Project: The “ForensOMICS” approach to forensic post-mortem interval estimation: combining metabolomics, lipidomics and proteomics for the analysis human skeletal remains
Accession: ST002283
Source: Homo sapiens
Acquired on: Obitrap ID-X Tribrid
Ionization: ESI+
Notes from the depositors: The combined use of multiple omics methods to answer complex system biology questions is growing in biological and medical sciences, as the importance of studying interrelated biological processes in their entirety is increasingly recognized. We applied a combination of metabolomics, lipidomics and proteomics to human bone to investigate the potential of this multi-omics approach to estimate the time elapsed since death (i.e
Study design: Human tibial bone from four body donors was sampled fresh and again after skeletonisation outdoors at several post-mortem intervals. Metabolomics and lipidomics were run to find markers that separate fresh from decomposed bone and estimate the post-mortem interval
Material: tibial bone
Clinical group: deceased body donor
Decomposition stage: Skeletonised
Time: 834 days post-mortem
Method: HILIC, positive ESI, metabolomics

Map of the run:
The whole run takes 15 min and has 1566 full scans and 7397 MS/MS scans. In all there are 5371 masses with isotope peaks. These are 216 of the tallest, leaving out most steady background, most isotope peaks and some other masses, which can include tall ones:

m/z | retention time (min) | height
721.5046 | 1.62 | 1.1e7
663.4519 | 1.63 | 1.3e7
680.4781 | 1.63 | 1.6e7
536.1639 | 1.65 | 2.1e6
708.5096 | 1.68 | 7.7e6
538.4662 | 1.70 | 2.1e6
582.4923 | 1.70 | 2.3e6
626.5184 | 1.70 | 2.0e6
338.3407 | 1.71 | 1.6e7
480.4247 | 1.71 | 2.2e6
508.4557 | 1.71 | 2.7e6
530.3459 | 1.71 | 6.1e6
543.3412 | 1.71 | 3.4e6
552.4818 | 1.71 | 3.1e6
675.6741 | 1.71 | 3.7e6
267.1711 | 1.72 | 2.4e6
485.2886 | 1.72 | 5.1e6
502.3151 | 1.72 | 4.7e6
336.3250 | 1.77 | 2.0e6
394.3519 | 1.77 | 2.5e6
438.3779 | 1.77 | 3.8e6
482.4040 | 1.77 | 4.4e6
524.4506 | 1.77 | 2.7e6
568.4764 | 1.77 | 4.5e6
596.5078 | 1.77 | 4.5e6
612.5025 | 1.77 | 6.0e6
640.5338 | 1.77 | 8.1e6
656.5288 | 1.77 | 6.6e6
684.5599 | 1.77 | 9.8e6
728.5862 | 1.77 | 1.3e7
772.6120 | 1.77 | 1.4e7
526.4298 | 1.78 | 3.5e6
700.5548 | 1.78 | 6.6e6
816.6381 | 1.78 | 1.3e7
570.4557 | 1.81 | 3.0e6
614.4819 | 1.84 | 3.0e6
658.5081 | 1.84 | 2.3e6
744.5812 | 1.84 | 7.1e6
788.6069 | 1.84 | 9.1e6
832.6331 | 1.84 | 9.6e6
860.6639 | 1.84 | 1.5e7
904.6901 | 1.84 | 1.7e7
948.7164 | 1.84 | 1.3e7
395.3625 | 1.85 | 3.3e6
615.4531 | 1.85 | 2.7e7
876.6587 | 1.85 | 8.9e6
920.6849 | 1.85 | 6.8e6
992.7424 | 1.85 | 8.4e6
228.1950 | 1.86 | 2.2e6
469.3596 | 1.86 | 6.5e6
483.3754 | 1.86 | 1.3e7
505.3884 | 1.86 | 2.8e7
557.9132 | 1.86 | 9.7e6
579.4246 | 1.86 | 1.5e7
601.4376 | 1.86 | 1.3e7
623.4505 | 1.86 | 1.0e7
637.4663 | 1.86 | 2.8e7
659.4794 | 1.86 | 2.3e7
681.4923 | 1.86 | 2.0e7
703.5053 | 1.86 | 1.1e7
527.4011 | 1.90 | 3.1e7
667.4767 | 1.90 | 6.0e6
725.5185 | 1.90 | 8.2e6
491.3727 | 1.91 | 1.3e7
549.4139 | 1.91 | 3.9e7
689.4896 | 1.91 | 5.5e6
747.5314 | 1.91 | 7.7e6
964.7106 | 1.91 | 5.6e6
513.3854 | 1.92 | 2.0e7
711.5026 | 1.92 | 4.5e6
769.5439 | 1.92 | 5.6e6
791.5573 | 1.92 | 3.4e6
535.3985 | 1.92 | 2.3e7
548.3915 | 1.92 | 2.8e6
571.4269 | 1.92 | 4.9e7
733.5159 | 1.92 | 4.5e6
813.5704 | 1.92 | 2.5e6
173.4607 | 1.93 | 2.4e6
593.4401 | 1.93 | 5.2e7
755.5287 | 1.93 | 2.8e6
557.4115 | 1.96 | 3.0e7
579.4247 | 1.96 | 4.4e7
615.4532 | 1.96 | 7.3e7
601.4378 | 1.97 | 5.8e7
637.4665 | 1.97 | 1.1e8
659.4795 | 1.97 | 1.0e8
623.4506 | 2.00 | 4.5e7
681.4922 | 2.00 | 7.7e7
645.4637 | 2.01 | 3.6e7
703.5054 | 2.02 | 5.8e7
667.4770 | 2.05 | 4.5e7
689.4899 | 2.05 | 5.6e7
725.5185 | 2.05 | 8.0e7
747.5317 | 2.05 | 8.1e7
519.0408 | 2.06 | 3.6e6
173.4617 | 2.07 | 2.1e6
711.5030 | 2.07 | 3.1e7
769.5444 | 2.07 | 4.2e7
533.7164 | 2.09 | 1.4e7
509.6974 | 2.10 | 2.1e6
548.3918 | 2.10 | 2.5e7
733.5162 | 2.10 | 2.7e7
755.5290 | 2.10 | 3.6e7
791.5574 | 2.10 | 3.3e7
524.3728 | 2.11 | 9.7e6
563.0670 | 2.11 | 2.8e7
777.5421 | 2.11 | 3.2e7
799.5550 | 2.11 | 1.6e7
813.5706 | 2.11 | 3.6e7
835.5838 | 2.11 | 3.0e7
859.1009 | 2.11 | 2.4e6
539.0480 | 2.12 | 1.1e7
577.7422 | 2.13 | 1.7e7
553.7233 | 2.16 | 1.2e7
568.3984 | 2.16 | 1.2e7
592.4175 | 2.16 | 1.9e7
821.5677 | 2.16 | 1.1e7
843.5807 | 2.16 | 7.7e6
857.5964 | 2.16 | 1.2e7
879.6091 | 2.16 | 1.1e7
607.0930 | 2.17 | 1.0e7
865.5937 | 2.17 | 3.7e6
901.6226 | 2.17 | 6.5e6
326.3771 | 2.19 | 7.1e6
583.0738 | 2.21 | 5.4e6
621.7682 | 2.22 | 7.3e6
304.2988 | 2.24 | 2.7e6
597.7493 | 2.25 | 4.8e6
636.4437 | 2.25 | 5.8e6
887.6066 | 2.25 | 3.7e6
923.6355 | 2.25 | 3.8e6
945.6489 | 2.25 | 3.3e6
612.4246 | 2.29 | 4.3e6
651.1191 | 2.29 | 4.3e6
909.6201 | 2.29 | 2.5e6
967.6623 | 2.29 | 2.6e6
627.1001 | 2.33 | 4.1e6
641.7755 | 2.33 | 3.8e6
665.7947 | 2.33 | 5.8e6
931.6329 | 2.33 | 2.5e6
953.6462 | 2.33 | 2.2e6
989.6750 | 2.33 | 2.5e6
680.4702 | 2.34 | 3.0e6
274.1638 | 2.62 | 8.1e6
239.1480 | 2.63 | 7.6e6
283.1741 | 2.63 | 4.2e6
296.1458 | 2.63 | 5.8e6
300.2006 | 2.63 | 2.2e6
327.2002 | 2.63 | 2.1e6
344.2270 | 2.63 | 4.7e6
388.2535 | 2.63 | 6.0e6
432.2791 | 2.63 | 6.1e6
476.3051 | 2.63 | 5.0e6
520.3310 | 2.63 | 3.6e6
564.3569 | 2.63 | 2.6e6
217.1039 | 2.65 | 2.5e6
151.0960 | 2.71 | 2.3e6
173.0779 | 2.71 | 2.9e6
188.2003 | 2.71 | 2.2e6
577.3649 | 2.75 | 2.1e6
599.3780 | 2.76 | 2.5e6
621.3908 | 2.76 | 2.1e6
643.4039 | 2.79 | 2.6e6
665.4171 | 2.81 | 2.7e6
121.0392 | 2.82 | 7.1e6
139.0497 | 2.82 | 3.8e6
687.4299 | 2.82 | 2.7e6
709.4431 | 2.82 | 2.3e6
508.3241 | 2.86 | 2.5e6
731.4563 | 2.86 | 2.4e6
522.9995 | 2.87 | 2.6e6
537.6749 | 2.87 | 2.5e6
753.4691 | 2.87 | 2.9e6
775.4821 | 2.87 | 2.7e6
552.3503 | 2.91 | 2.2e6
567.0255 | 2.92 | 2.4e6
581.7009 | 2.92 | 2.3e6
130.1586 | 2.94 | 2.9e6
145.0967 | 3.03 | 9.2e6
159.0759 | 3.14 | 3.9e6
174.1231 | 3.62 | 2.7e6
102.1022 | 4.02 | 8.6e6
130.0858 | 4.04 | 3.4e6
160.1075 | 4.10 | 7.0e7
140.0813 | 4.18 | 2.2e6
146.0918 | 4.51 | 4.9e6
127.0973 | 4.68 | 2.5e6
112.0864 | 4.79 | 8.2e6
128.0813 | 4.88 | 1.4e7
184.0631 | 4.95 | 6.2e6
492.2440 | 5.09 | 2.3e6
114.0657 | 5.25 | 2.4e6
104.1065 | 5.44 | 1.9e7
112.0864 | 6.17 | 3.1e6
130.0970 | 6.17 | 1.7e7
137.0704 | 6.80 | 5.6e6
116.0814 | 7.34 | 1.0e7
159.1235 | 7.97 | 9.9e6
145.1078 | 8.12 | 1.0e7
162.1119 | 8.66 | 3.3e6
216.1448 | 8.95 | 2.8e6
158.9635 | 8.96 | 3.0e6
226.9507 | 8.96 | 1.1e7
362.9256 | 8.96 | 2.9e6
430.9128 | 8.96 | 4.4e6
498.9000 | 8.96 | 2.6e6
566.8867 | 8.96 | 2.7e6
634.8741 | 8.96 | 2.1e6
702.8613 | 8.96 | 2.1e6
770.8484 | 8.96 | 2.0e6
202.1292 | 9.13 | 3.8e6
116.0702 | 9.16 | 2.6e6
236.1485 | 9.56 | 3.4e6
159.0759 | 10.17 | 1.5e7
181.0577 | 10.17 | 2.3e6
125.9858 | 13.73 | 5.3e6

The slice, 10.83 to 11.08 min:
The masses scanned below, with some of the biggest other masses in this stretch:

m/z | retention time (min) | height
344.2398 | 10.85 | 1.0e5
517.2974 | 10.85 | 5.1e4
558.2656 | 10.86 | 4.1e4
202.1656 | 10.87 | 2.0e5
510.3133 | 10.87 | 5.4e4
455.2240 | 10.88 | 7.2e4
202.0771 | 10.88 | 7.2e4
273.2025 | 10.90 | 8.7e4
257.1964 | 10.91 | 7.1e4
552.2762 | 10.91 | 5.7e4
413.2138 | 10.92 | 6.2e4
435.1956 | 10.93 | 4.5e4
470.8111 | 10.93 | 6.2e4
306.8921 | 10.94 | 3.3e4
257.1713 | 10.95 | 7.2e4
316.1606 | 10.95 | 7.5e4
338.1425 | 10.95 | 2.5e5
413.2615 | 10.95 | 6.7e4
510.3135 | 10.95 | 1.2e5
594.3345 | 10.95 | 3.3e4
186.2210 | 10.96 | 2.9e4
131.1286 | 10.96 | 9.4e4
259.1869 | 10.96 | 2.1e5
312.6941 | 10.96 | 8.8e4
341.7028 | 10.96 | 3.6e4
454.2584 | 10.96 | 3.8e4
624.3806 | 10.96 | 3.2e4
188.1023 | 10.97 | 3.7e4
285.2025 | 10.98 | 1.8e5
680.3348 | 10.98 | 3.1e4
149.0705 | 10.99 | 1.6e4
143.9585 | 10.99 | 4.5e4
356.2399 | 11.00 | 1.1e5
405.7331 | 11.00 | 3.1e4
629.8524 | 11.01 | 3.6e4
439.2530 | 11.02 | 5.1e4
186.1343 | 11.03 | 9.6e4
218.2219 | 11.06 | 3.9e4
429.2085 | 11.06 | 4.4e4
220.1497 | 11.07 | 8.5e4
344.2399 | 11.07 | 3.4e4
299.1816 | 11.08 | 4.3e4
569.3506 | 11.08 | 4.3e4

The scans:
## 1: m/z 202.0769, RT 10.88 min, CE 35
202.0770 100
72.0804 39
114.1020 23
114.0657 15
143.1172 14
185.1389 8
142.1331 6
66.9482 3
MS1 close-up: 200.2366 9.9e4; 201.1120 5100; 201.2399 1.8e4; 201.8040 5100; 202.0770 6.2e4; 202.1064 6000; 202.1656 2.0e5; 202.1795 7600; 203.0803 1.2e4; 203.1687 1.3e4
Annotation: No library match. No formula scored well. The spectrum may be mixed.

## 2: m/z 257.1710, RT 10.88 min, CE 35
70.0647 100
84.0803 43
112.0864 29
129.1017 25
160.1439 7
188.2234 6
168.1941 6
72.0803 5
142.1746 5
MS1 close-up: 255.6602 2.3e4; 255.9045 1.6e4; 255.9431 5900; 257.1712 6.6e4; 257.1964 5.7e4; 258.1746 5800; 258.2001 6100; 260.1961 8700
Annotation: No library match. No formula scored well.

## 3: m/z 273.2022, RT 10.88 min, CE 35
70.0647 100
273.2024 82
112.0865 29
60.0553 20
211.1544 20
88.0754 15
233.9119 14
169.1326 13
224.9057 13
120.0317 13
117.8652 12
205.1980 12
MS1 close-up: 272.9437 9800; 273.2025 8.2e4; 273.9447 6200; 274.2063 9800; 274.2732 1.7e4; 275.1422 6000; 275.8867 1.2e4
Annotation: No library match. No formula scored well.

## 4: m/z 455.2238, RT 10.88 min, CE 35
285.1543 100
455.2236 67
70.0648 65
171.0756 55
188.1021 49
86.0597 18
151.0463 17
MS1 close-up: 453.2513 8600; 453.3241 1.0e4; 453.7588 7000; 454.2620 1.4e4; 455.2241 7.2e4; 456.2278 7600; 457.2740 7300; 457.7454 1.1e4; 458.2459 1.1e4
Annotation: Ion formula probably C19H31N6O7+. This ion alone may not settle the call. Confidence 0.55.
Peaks: 70.0648: C4H8N+; 86.0597: C4H8NO+; 171.0756: C7H11N2O3+; 188.1021: C7H14N3O3+; 285.1543: C12H21N4O4+; 455.2236: C19H31N6O7+ precursor

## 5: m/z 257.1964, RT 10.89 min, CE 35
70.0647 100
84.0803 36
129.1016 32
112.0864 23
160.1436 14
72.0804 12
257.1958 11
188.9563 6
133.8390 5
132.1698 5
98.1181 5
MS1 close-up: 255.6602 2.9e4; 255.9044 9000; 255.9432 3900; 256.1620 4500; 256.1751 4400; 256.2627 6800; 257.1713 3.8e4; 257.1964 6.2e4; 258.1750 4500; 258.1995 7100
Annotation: Ion C12H25N4O2+, likely [M+H]+ of C12H24N4O2; structure open. Confidence 0.89.
Peaks: 70.0647: C4H8N+; 72.0804: C4H10N+; 84.0803: C5H10N+; 112.0864: C5H10N3+; 129.1016: C6H13N2O+; 160.1436: C7H18N3O+; 257.1958: C12H25N4O2+ precursor
Candidates for C12H24N4O2 [M+H]+, with the chance of each: CNC(=O)C(CCCCN)NC(=O)C1CCCN1 (in silico): 0.16; other: 0.84

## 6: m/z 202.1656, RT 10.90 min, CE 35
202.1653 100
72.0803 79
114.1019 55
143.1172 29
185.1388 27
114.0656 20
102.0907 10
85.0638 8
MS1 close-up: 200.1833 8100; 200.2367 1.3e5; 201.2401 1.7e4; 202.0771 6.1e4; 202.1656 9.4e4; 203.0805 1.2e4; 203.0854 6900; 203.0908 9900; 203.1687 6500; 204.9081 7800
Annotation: Ion C8H20N5O+, likely [M+H]+ of C8H19N5O; structure open. Confidence 0.97.
Peaks: 72.0803: C4H10N+; 85.0638: C5H9O+; 102.0907: C5H12NO+; 114.0656: C4H8N3O+; 114.1019: C5H12N3+; 143.1172: C7H15N2O+; 185.1388: C8H17N4O+; 202.1653: C8H20N5O+ precursor
Candidates for C8H19N5O [M+H]+, with the chance of each: N=C(N)NCCCCNC(=O)CCN (in silico): 0.06; 2-amino-N-[4-(diaminomethylideneamino)butyl]propanamide, CC(N)C(=O)NCCCCN=C(N)N (in silico): 0.04; CNCC(=O)NCCCCNC(=N)N (in silico): 0.04; other: 0.86

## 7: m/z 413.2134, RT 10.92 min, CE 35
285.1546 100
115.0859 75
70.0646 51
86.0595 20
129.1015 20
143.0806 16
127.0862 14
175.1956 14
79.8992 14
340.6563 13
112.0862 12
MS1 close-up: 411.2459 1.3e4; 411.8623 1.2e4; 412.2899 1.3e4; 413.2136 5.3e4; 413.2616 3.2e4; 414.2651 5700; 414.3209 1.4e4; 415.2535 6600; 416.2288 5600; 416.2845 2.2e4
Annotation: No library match. No formula scored well.

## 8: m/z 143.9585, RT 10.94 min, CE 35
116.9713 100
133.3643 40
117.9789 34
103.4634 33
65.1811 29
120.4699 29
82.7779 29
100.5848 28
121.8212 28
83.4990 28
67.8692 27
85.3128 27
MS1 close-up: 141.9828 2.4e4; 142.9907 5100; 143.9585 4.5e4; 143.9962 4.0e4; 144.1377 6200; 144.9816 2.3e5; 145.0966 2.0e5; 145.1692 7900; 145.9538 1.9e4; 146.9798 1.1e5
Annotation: Reads as inorganic or metal-containing ion. A better scan would help confirm this. Confidence 0.78. The spectrum may be mixed.

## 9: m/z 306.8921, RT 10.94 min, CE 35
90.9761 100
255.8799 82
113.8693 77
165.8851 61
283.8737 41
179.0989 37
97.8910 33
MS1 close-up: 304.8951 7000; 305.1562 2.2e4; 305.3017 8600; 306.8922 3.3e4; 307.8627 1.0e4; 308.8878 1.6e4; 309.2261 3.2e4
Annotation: Reads as inorganic or metal-containing ion. Confidence 0.80.

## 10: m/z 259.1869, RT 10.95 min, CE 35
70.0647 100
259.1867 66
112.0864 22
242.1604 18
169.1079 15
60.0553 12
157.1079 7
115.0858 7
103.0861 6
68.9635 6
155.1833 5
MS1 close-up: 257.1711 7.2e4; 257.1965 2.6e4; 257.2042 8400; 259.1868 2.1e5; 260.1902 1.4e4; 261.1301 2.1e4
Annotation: Ion C10H23N6O2+, likely [M+H]+ of C10H22N6O2; structure open. Confidence 0.99. Likely class: Carboxylic acids and derivatives.
Peaks: 70.0647: C4H8N+; 103.0861: C4H11N2O+; 112.0864: C5H10N3+; 115.0858: C5H11N2O+; 157.1079: C6H13N4O+; 169.1079: C7H13N4O+; 242.1604: C10H20N5O2+; 259.1867: C10H23N6O2+ precursor
Candidates for C10H22N6O2 [M+H]+, with the chance of each: CCNC(=O)CNC(=O)C(N)CCCN=C(N)N (in silico): 0.10; other: 0.90

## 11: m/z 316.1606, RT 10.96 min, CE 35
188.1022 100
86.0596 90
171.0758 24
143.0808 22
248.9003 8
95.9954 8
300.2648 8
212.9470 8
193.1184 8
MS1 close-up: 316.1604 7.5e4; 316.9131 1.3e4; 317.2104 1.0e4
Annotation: Ion formula probably C12H22N5O5+. Confidence 0.56.
Peaks: 86.0596: C4H8NO+; 143.0808: C6H11N2O2+; 171.0758: C7H11N2O3+; 188.1022: C7H14N3O3+

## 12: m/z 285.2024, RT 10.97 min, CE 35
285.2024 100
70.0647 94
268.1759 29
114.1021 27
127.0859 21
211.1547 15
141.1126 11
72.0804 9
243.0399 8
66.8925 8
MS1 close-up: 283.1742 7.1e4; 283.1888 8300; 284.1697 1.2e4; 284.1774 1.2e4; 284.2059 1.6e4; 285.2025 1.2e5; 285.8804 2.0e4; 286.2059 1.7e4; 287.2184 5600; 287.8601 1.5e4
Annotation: Ion C12H25N6O2+, likely [M+H]+ of C12H24N6O2; structure open. Confidence 0.99. Likely class: Carboxylic acids and derivatives.
Peaks: 70.0647: C4H8N+; 72.0804: C4H10N+; 114.1021: C5H12N3+; 127.0859: C6H11N2O+; 141.1126: C6H13N4+; 211.1547: C10H19N4O+; 268.1759: C12H22N5O2+; 285.2024: C12H25N6O2+ precursor
Candidates for C12H24N6O2 [M+H]+, with the chance of each: N=C(N)NCCCCNC(=O)C1CCCN1C(=O)CN (in silico): 0.22; other: 0.78

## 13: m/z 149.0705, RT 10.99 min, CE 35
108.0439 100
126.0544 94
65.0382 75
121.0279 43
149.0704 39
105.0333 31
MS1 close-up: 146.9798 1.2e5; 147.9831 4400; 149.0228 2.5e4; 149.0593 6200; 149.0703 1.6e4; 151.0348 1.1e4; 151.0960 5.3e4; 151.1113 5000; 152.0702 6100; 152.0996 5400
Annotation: Ion formula probably C8H9N2O+. Confidence 0.84. The spectrum may be mixed.
Peaks: 65.0382: C5H5+; 105.0333: C7H5O+; 108.0439: C6H6NO+; 149.0704: C8H9N2O+ precursor

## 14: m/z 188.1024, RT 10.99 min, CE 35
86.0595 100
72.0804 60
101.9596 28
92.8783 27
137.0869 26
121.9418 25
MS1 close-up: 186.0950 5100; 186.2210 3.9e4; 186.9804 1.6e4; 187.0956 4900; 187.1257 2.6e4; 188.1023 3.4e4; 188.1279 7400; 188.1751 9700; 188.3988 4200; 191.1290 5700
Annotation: Ion formula probably C7H14N3O3+. Confidence 0.70.
Peaks: 72.0804: C4H10N+; 86.0595: C4H8NO+

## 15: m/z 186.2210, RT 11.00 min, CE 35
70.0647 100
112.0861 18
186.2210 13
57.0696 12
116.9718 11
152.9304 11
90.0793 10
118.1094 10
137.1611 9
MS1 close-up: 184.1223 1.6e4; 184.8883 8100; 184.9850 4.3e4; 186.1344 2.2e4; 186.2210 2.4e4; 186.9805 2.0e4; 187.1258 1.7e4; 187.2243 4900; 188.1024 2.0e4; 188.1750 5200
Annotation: The ion is C12H28N+. A better scan would help confirm this.

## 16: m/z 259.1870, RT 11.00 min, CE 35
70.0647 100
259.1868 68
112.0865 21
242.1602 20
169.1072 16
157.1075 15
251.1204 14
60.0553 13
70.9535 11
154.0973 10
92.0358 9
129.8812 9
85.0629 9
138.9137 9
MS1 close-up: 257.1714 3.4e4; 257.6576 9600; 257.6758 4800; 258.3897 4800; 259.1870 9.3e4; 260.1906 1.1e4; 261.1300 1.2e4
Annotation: Ion C10H23N6O2+, likely [M+H]+ of C10H22N6O2; structure open. Confidence 0.95.
Peaks: 70.0647: C4H8N+; 112.0865: C5H10N3+; 154.0973: C7H12N3O+; 157.1075: C6H13N4O+; 169.1072: C7H13N4O+; 242.1602: C10H20N5O2+; 259.1868: C10H23N6O2+ precursor
Candidates for C10H22N6O2 [M+H]+, with the chance of each: CCNC(=O)CNC(=O)C(N)CCCN=C(N)N (in silico): 0.10; other: 0.90

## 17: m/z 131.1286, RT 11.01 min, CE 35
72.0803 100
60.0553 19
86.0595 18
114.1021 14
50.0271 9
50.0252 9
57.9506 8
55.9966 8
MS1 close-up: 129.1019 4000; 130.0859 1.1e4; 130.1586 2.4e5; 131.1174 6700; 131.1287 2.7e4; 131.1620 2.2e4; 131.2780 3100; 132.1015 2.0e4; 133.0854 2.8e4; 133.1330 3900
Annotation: Best structure, with high confidence: Agmatine, N=C(N)NCCCCN (C5H14N4, [M+H]+). Confidence 0.91.
Peaks: 72.0803: C4H10N+; 114.1021: C5H12N3+
Candidates for C5H14N4 [M+H]+, with the chance of each: Agmatine, N=C(N)NCCCCN: 0.91; other: 0.09

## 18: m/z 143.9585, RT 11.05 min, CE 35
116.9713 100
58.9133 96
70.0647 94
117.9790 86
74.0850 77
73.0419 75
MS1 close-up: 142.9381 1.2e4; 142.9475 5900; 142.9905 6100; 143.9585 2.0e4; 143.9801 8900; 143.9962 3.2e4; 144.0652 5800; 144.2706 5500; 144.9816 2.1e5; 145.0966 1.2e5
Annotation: Reads as inorganic or metal-containing ion. A better scan would help confirm this. Confidence 0.78. The spectrum may be mixed.

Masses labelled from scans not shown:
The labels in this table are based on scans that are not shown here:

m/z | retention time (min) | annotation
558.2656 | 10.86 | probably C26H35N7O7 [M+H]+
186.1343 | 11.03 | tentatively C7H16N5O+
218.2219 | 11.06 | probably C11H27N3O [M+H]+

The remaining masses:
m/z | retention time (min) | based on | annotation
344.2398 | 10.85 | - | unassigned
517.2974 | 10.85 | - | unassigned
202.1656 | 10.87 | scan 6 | probably C8H19N5O [M+H]+
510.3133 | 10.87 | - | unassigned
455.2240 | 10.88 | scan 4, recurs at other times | tentatively C19H31N6O7+ (perhaps background, or a peak's tail)
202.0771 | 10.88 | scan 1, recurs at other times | unassigned (perhaps background, or a peak's tail)
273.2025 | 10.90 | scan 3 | unassigned
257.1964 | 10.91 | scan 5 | probably C12H24N4O2 [M+H]+
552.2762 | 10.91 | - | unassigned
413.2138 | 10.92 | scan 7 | unassigned
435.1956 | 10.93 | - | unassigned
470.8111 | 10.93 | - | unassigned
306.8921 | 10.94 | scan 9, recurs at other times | probably an inorganic or metal-containing ion (perhaps background, or a peak's tail)
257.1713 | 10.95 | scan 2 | unassigned
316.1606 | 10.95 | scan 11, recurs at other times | tentatively C12H22N5O5+ (perhaps background, or a peak's tail)
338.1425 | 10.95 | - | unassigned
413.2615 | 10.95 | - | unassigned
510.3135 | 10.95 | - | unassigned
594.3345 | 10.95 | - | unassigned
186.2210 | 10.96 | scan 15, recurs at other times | probably C12H28N+ (perhaps background, or a peak's tail)
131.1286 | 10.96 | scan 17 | Agmatine, C5H14N4 [M+H]+
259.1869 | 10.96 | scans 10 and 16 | probably C10H22N6O2 [M+H]+
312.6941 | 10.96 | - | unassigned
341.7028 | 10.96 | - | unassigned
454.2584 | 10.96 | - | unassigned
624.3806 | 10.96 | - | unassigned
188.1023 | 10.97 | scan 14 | tentatively C7H14N3O3+
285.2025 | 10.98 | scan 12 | probably C12H24N6O2 [M+H]+
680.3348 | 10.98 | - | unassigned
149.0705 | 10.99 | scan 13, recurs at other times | tentatively C8H9N2O+ (the spectrum may be mixed) (perhaps background, or a peak's tail)
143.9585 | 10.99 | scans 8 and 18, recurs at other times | probably an inorganic or metal-containing ion (perhaps background, or a peak's tail)
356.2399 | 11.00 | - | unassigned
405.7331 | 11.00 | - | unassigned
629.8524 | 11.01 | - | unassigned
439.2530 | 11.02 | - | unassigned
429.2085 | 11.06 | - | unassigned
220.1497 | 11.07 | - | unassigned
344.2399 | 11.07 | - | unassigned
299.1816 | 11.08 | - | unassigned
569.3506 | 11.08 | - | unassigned